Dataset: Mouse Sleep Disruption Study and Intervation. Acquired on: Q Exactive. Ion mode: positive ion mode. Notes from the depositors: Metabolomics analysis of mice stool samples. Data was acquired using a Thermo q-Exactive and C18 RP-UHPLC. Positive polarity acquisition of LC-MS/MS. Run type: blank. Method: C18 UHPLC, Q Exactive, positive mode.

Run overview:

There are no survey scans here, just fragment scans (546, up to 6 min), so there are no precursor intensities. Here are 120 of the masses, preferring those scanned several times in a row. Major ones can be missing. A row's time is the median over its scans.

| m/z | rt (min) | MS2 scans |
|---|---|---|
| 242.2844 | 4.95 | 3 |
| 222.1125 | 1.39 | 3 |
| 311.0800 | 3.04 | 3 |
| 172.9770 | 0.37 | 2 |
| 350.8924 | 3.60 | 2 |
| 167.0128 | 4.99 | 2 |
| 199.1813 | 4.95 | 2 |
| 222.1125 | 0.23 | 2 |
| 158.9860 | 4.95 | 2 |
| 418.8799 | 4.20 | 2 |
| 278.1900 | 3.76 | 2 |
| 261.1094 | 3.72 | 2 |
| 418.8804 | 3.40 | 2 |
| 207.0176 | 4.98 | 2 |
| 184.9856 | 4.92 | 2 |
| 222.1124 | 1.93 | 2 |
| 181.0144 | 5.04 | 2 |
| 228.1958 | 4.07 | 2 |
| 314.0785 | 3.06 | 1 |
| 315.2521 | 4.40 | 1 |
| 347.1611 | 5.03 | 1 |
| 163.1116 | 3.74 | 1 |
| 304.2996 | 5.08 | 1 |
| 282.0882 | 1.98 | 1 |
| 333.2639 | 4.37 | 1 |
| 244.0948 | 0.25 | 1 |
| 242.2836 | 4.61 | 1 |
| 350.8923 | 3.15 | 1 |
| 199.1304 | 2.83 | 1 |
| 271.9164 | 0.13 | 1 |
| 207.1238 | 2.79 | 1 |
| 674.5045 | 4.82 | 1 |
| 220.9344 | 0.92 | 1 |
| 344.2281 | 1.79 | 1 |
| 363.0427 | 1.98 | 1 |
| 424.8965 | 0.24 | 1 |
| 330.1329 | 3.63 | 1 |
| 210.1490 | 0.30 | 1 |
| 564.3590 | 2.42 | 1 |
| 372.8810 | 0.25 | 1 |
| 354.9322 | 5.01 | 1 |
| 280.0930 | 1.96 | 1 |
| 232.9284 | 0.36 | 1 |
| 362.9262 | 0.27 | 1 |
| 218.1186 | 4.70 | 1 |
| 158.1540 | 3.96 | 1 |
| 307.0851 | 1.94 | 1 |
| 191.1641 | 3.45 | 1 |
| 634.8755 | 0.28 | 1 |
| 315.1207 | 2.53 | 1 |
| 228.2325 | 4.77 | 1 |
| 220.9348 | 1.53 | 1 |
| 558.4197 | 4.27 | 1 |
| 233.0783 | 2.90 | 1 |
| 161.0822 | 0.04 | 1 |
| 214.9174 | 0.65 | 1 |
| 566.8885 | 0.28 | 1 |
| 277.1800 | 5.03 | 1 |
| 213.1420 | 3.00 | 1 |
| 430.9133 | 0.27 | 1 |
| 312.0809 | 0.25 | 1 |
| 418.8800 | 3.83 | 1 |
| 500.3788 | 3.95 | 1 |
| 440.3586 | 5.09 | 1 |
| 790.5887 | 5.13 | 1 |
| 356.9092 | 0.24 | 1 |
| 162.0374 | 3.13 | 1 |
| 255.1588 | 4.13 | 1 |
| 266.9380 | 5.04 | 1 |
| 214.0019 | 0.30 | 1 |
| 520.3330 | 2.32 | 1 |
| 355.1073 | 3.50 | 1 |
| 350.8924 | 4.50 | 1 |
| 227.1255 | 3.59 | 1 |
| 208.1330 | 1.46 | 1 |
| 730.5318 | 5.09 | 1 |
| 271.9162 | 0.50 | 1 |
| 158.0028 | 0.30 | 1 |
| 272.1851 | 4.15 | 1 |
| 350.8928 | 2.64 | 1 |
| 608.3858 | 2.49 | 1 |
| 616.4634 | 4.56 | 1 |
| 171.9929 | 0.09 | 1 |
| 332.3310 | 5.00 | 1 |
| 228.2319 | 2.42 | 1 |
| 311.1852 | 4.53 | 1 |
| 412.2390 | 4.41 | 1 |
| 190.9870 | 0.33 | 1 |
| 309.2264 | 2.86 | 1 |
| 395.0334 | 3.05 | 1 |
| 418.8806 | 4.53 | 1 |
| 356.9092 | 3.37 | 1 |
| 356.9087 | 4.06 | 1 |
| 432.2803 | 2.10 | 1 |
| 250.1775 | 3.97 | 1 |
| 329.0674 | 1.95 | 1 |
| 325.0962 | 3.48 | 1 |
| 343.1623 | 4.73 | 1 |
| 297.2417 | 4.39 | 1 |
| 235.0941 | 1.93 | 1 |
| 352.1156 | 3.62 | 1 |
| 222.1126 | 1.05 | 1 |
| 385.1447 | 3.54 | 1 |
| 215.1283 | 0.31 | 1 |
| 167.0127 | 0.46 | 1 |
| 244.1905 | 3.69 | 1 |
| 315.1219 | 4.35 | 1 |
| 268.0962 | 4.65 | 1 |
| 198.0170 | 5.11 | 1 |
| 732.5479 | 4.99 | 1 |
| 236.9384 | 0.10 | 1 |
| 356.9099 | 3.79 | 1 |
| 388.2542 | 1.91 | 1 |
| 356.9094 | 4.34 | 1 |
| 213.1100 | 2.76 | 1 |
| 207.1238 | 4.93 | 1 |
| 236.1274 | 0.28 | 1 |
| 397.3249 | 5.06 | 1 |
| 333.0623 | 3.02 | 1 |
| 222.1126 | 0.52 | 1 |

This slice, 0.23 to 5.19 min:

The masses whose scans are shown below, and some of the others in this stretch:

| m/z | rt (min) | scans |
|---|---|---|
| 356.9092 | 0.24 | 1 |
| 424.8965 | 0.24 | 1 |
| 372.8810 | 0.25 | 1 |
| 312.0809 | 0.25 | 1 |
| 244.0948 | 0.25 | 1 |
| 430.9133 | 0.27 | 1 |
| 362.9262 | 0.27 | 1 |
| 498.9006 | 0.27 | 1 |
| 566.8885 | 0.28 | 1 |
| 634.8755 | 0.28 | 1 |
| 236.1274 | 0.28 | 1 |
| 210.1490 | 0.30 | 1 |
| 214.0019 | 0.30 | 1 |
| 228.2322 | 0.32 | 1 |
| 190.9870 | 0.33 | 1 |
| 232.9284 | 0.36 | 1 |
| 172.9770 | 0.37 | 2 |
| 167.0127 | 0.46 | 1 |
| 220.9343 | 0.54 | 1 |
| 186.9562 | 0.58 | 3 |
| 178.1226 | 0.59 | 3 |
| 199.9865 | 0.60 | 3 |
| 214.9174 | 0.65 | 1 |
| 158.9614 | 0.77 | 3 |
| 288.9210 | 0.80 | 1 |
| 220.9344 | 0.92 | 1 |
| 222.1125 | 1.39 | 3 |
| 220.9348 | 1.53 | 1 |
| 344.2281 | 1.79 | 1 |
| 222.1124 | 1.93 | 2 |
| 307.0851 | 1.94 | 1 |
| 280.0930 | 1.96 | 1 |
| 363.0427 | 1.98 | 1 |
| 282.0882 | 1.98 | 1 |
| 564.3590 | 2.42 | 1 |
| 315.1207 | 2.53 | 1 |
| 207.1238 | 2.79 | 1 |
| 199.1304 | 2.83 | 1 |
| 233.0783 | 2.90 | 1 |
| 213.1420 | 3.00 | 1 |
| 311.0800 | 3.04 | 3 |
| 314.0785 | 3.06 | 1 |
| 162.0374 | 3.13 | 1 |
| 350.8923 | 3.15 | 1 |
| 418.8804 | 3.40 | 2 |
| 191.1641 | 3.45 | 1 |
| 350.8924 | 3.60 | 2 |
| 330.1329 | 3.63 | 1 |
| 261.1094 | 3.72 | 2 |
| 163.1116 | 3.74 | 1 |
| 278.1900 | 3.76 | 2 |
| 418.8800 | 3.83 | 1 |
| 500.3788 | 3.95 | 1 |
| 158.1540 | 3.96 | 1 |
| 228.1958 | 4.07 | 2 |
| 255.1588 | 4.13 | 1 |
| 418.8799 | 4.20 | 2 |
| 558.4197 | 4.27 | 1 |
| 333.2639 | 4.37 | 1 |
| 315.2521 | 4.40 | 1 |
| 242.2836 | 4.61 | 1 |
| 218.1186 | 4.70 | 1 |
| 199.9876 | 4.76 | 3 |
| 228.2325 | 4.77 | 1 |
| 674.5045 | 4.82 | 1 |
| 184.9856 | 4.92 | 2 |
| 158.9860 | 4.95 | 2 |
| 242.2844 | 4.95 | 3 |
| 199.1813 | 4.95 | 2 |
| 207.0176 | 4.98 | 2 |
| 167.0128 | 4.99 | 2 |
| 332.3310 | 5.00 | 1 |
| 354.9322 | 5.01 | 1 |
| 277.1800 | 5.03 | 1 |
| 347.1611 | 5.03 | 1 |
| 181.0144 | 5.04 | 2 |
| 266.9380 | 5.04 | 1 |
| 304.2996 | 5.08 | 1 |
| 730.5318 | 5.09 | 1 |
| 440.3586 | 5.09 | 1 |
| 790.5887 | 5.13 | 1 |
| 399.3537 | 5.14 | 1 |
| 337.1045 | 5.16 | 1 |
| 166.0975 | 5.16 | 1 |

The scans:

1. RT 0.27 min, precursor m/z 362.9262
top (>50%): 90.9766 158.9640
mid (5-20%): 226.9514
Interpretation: Reads as salt cluster ion. Estimated probability 0.94.

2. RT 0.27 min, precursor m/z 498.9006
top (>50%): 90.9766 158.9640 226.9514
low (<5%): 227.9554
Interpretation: Reads as salt cluster ion. Estimated probability 0.96.

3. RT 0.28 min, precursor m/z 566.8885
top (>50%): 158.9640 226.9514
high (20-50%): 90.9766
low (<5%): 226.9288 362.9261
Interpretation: Reads as salt cluster ion. Estimated probability 0.80.

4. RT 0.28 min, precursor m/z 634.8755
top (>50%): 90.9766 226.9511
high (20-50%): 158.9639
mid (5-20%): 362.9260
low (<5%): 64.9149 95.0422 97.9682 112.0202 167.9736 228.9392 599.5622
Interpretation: Reads as salt cluster ion. Estimated probability 0.80.

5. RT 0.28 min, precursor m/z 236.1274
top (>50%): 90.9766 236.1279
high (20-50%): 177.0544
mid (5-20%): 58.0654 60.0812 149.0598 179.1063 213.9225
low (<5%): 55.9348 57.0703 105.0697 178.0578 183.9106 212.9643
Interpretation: Tentative composition C13H18NO3+.

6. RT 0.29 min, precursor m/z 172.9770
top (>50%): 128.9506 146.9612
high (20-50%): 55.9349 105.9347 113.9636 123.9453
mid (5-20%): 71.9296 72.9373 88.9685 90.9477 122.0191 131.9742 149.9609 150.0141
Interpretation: Reads as inorganic or metal-containing ion. Estimated probability 0.80.

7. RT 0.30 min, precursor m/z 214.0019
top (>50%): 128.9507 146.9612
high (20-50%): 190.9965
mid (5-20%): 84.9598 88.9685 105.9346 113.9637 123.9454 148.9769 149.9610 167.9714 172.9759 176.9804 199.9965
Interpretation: Reads as inorganic or metal-containing ion. Estimated probability 0.80.

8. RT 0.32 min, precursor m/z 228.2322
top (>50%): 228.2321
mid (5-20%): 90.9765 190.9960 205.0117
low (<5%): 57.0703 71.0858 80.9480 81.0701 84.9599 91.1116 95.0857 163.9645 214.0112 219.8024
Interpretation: Tentative composition C14H30NO+. A better scan would help confirm this.

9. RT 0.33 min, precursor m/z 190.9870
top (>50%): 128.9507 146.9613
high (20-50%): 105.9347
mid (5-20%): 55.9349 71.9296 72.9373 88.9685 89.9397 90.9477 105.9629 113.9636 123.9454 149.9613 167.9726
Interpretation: Reads as inorganic or metal-containing ion. Estimated probability 0.80.

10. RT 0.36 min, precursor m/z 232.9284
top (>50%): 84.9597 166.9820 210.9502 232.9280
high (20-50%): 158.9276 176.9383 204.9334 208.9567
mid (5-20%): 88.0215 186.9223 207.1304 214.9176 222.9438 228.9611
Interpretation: Reads as inorganic or metal-containing ion. Estimated probability 0.80.

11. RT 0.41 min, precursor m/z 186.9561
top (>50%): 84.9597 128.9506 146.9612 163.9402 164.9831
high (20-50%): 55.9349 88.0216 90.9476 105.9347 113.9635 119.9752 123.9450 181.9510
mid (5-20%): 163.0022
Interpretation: Reads as inorganic or metal-containing ion. Estimated probability 0.80.

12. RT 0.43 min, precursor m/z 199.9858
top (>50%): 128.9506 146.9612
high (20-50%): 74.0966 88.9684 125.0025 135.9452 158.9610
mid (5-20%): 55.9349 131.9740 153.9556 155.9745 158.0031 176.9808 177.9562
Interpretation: Reads as inorganic or metal-containing ion. Estimated probability 0.80.

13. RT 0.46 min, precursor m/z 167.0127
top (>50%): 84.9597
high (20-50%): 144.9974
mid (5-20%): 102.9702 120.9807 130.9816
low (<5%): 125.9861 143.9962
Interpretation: Reads as inorganic or metal-containing ion. Estimated probability 0.80.

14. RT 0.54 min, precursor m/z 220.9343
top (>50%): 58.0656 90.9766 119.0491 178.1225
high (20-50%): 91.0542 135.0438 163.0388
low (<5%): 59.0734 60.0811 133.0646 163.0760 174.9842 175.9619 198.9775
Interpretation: Unknown.

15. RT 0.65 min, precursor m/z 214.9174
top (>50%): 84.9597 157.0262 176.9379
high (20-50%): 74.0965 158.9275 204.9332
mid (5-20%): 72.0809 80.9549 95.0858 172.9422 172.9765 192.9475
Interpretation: Reads as inorganic or metal-containing ion. Estimated probability 0.80.

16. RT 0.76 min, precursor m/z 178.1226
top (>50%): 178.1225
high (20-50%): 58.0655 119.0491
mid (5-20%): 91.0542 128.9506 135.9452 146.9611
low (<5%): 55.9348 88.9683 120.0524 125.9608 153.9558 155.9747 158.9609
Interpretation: [M]+ of C11H16NO, probably trimethyl(phenacyl)azanium, C[N+](C)(C)CC(=O)c1ccccc1. Estimated probability 0.75.
Assigned peaks: 58.0655 C3H8N+ dimethyliminium; 91.0542 C7H7+ loss of C4H9NO; 119.0491 C8H7O+ (piece *CC(=O)c1ccccc1); 178.1225 C11H16NO+ precursor
Chance of each structure for C11H16NO [M]+: 0.75 trimethyl(phenacyl)azanium, C[N+](C)(C)CC(=O)c1ccccc1; 0.25 something else

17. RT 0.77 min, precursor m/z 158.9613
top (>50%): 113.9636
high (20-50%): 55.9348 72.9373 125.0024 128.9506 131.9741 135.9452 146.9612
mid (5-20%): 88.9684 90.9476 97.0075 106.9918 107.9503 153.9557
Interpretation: Reads as salt cluster ion. Estimated probability 0.80.

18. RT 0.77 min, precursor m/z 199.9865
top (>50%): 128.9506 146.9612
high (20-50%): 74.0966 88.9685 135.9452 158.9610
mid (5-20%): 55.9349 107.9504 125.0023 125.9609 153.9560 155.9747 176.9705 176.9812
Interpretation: Reads as inorganic or metal-containing ion. Estimated probability 0.80.

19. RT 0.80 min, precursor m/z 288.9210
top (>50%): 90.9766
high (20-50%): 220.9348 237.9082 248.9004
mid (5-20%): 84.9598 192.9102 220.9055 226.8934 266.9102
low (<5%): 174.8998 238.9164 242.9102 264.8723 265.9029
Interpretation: Reads as inorganic or metal-containing ion. Estimated probability 0.80.

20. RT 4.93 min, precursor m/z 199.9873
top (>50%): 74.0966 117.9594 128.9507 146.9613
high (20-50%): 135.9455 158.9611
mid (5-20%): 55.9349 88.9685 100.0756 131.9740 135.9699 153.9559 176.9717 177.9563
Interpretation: Reads as inorganic or metal-containing ion. Estimated probability 0.80.

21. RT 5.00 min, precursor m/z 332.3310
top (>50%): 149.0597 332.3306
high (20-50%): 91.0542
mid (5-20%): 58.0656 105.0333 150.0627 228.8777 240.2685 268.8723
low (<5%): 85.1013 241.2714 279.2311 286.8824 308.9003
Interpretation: Composition C23H42N+; not identified further. Some main peaks are unassigned, so the spectrum may be mixed.

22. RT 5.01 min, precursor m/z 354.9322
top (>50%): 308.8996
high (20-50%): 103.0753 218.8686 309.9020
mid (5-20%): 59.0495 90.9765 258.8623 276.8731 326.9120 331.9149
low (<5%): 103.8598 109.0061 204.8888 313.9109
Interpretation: Reads as inorganic or metal-containing ion. Estimated probability 0.80.

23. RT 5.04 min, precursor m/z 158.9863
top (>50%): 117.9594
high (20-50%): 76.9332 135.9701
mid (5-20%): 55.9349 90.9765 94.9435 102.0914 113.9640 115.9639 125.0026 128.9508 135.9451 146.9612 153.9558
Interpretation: Reads as inorganic or metal-containing ion. Estimated probability 0.80.

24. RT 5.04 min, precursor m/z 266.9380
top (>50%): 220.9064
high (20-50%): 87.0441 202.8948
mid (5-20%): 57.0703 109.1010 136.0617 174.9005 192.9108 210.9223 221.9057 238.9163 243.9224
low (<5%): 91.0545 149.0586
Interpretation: Reads as inorganic or metal-containing ion. Estimated probability 0.80.

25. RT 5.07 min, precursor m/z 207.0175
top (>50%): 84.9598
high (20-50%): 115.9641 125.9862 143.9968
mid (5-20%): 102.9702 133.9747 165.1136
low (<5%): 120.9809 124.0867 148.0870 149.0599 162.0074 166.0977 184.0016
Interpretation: Reads as inorganic or metal-containing ion. Estimated probability 0.80.

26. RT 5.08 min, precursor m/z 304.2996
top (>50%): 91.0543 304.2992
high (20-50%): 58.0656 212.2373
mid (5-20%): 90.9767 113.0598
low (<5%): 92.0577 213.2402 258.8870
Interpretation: Likely Benzododecinium, CCCCCCCCCCCC[N+](C)(C)Cc1ccccc1 or a close isomer (C21H38N, [M]+). Estimated probability 0.82. Class: Benzene and substituted derivatives.
Assigned peaks: 58.0656 C3H8N+; 91.0543 C7H7+; 212.2373 C14H30N+ loss of C7H8; 304.2992 C21H38N+ precursor

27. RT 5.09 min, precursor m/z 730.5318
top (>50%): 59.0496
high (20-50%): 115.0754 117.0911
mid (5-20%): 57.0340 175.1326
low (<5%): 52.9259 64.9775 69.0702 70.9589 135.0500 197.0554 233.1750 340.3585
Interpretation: Tentative composition C36H76NO13+. Estimated probability 0.67.
Assigned peaks: 57.0340 C3H5O+; 59.0496 C3H7O+; 115.0754 C6H11O2+; 117.0911 C6H13O2+; 175.1326 C9H19O3+
Chance of each structure for C36H72O13 [M+NH4]+: 0.12 CC(O)COC(C)COC(C)COC(C)COC(C)COC(C)COC(C)COC(C)COC(C)COC(C)COC(C)COCC1CO1 (in silico); 0.88 something else

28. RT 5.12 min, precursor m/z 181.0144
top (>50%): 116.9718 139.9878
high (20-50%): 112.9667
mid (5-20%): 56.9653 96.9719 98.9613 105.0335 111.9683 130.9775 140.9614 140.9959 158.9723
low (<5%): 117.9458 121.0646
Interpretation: Reads as inorganic or metal-containing ion. Estimated probability 0.80.

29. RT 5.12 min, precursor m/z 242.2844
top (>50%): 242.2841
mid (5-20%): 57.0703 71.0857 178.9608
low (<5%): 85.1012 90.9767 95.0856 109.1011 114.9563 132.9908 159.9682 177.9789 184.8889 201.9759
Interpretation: Composition C16H36N+; not identified further.

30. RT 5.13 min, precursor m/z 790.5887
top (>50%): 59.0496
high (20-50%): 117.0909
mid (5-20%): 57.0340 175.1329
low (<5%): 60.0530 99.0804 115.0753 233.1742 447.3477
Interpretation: [M+NH4]+ of C39H80O14, probably CC(O)COC(C)COC(C)COC(C)COC(C)COC(C)COC(C)COC(C)COC(C)COC(C)COC(C)COC(C)COC(C)CO. Estimated probability 0.77. Class: Organooxygen compounds.
Assigned peaks: 57.0340 C3H5O+; 59.0496 C3H7O+; 115.0753 C6H11O2+; 117.0909 C6H13O2+; 175.1329 C9H19O3+; 233.1742 C12H25O4+
Chance of each structure for C39H80O14 [M+NH4]+: 0.77 CC(O)COC(C)COC(C)COC(C)COC(C)COC(C)COC(C)COC(C)COC(C)COC(C)COC(C)COC(C)COC(C)CO; 0.23 something else

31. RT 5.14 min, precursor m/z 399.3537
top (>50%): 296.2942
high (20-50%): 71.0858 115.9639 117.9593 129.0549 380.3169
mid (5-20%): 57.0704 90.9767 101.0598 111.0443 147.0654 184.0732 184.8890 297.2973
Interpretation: Not annotated.

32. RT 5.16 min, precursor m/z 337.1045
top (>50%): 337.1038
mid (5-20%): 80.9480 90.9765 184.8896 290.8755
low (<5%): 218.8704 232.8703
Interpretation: Tentative composition C18H18NaO5+. A better scan would help confirm this.

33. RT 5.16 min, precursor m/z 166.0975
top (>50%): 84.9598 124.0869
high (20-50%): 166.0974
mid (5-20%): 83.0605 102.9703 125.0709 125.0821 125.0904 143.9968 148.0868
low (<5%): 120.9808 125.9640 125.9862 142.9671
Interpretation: Tentative composition C8H12N3O+.

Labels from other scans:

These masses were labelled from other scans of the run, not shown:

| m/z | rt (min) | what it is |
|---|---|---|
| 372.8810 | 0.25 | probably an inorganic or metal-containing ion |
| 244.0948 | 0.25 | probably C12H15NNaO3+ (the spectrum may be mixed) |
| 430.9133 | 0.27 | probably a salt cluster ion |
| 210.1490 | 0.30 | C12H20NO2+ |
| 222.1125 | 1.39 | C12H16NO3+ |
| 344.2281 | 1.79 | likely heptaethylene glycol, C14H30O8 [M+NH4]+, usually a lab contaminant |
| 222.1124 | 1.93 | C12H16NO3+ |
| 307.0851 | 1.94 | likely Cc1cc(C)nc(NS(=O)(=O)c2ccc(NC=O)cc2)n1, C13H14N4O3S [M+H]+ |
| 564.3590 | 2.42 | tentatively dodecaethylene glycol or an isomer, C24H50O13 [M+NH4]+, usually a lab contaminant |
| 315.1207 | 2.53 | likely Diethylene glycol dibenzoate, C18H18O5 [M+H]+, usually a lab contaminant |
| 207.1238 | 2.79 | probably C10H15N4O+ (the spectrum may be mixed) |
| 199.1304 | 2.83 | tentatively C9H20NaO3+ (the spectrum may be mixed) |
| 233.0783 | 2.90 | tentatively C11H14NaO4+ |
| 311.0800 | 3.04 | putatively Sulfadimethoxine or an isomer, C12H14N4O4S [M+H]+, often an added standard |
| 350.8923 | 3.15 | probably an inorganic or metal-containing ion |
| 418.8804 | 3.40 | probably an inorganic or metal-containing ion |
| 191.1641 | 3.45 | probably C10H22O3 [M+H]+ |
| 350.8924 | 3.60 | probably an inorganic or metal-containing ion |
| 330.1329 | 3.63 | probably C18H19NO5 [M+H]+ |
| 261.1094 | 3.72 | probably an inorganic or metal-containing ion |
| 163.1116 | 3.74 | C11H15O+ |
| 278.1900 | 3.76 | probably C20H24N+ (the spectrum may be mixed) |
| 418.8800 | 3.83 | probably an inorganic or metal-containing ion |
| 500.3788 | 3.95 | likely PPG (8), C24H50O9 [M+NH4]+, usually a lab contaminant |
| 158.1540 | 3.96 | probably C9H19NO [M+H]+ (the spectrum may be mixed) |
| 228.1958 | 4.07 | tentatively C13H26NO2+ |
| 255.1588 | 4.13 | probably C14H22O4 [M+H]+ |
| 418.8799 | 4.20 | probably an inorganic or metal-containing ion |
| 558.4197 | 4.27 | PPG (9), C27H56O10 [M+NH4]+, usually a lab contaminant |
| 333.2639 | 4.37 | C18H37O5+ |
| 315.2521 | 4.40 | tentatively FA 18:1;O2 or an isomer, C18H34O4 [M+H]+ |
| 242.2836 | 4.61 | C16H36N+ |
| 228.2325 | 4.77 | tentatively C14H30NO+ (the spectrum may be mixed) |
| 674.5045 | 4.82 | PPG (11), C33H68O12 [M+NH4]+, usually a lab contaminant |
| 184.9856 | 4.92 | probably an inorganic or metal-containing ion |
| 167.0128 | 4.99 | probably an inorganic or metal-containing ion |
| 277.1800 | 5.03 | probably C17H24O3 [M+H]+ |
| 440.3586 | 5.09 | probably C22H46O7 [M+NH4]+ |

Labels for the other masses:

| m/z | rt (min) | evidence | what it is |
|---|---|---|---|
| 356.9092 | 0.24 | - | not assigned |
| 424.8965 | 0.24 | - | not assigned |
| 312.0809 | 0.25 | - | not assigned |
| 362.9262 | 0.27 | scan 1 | probably a salt cluster ion |
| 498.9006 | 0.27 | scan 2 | probably a salt cluster ion |
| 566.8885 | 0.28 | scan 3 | probably a salt cluster ion |
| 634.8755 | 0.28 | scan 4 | probably a salt cluster ion |
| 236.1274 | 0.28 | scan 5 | tentatively C13H18NO3+ |
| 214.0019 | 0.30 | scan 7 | probably an inorganic or metal-containing ion |
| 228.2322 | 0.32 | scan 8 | tentatively C14H30NO+ |
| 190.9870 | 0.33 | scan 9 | probably an inorganic or metal-containing ion |
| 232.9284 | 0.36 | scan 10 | probably an inorganic or metal-containing ion |
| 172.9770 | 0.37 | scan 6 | probably an inorganic or metal-containing ion |
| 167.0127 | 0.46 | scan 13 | probably an inorganic or metal-containing ion |
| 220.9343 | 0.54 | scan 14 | not assigned |
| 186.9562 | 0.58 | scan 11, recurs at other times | probably an inorganic or metal-containing ion (perhaps background, or a peak's tail) |
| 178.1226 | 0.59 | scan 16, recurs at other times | likely trimethyl(phenacyl)azanium, C11H16NO [M]+ (perhaps background, or a peak's tail) |
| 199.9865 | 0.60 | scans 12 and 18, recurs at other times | probably an inorganic or metal-containing ion (perhaps background, or a peak's tail) |
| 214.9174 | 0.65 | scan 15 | probably an inorganic or metal-containing ion |
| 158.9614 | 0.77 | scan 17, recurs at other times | probably a salt cluster ion (perhaps background, or a peak's tail) |
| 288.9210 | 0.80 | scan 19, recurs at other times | probably an inorganic or metal-containing ion (perhaps background, or a peak's tail) |
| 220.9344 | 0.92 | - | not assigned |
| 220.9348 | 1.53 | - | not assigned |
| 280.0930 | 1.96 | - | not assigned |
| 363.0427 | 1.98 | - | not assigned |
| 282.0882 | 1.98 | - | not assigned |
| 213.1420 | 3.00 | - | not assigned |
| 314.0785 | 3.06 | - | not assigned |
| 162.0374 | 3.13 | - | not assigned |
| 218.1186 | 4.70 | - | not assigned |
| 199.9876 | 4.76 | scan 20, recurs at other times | probably an inorganic or metal-containing ion (perhaps background, or a peak's tail) |
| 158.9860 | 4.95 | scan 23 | probably an inorganic or metal-containing ion |
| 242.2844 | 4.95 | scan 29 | probably C16H36N+ |
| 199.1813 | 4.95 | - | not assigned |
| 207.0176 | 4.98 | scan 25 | probably an inorganic or metal-containing ion |
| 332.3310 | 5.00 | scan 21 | probably C23H42N+ (the spectrum may be mixed) |
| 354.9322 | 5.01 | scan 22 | probably an inorganic or metal-containing ion |
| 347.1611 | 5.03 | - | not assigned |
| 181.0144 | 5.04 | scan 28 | probably an inorganic or metal-containing ion |
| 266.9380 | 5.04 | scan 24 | probably an inorganic or metal-containing ion |
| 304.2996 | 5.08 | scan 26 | likely Benzododecinium or an isomer, C21H38N [M]+, usually a lab contaminant |
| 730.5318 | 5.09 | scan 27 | tentatively C36H76NO13+ |
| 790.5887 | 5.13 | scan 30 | likely CC(O)COC(C)COC(C)COC(C)COC(C)COC(C)COC(C)COC(C)COC(C)COC(C)COC(C)COC(C)COC(C)CO, C39H80O14 [M+NH4]+, usually a lab contaminant |
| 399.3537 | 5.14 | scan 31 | not assigned |
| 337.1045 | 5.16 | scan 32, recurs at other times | tentatively C18H18NaO5+ (perhaps background, or a peak's tail) |
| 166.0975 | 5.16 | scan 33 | tentatively C8H12N3O+ |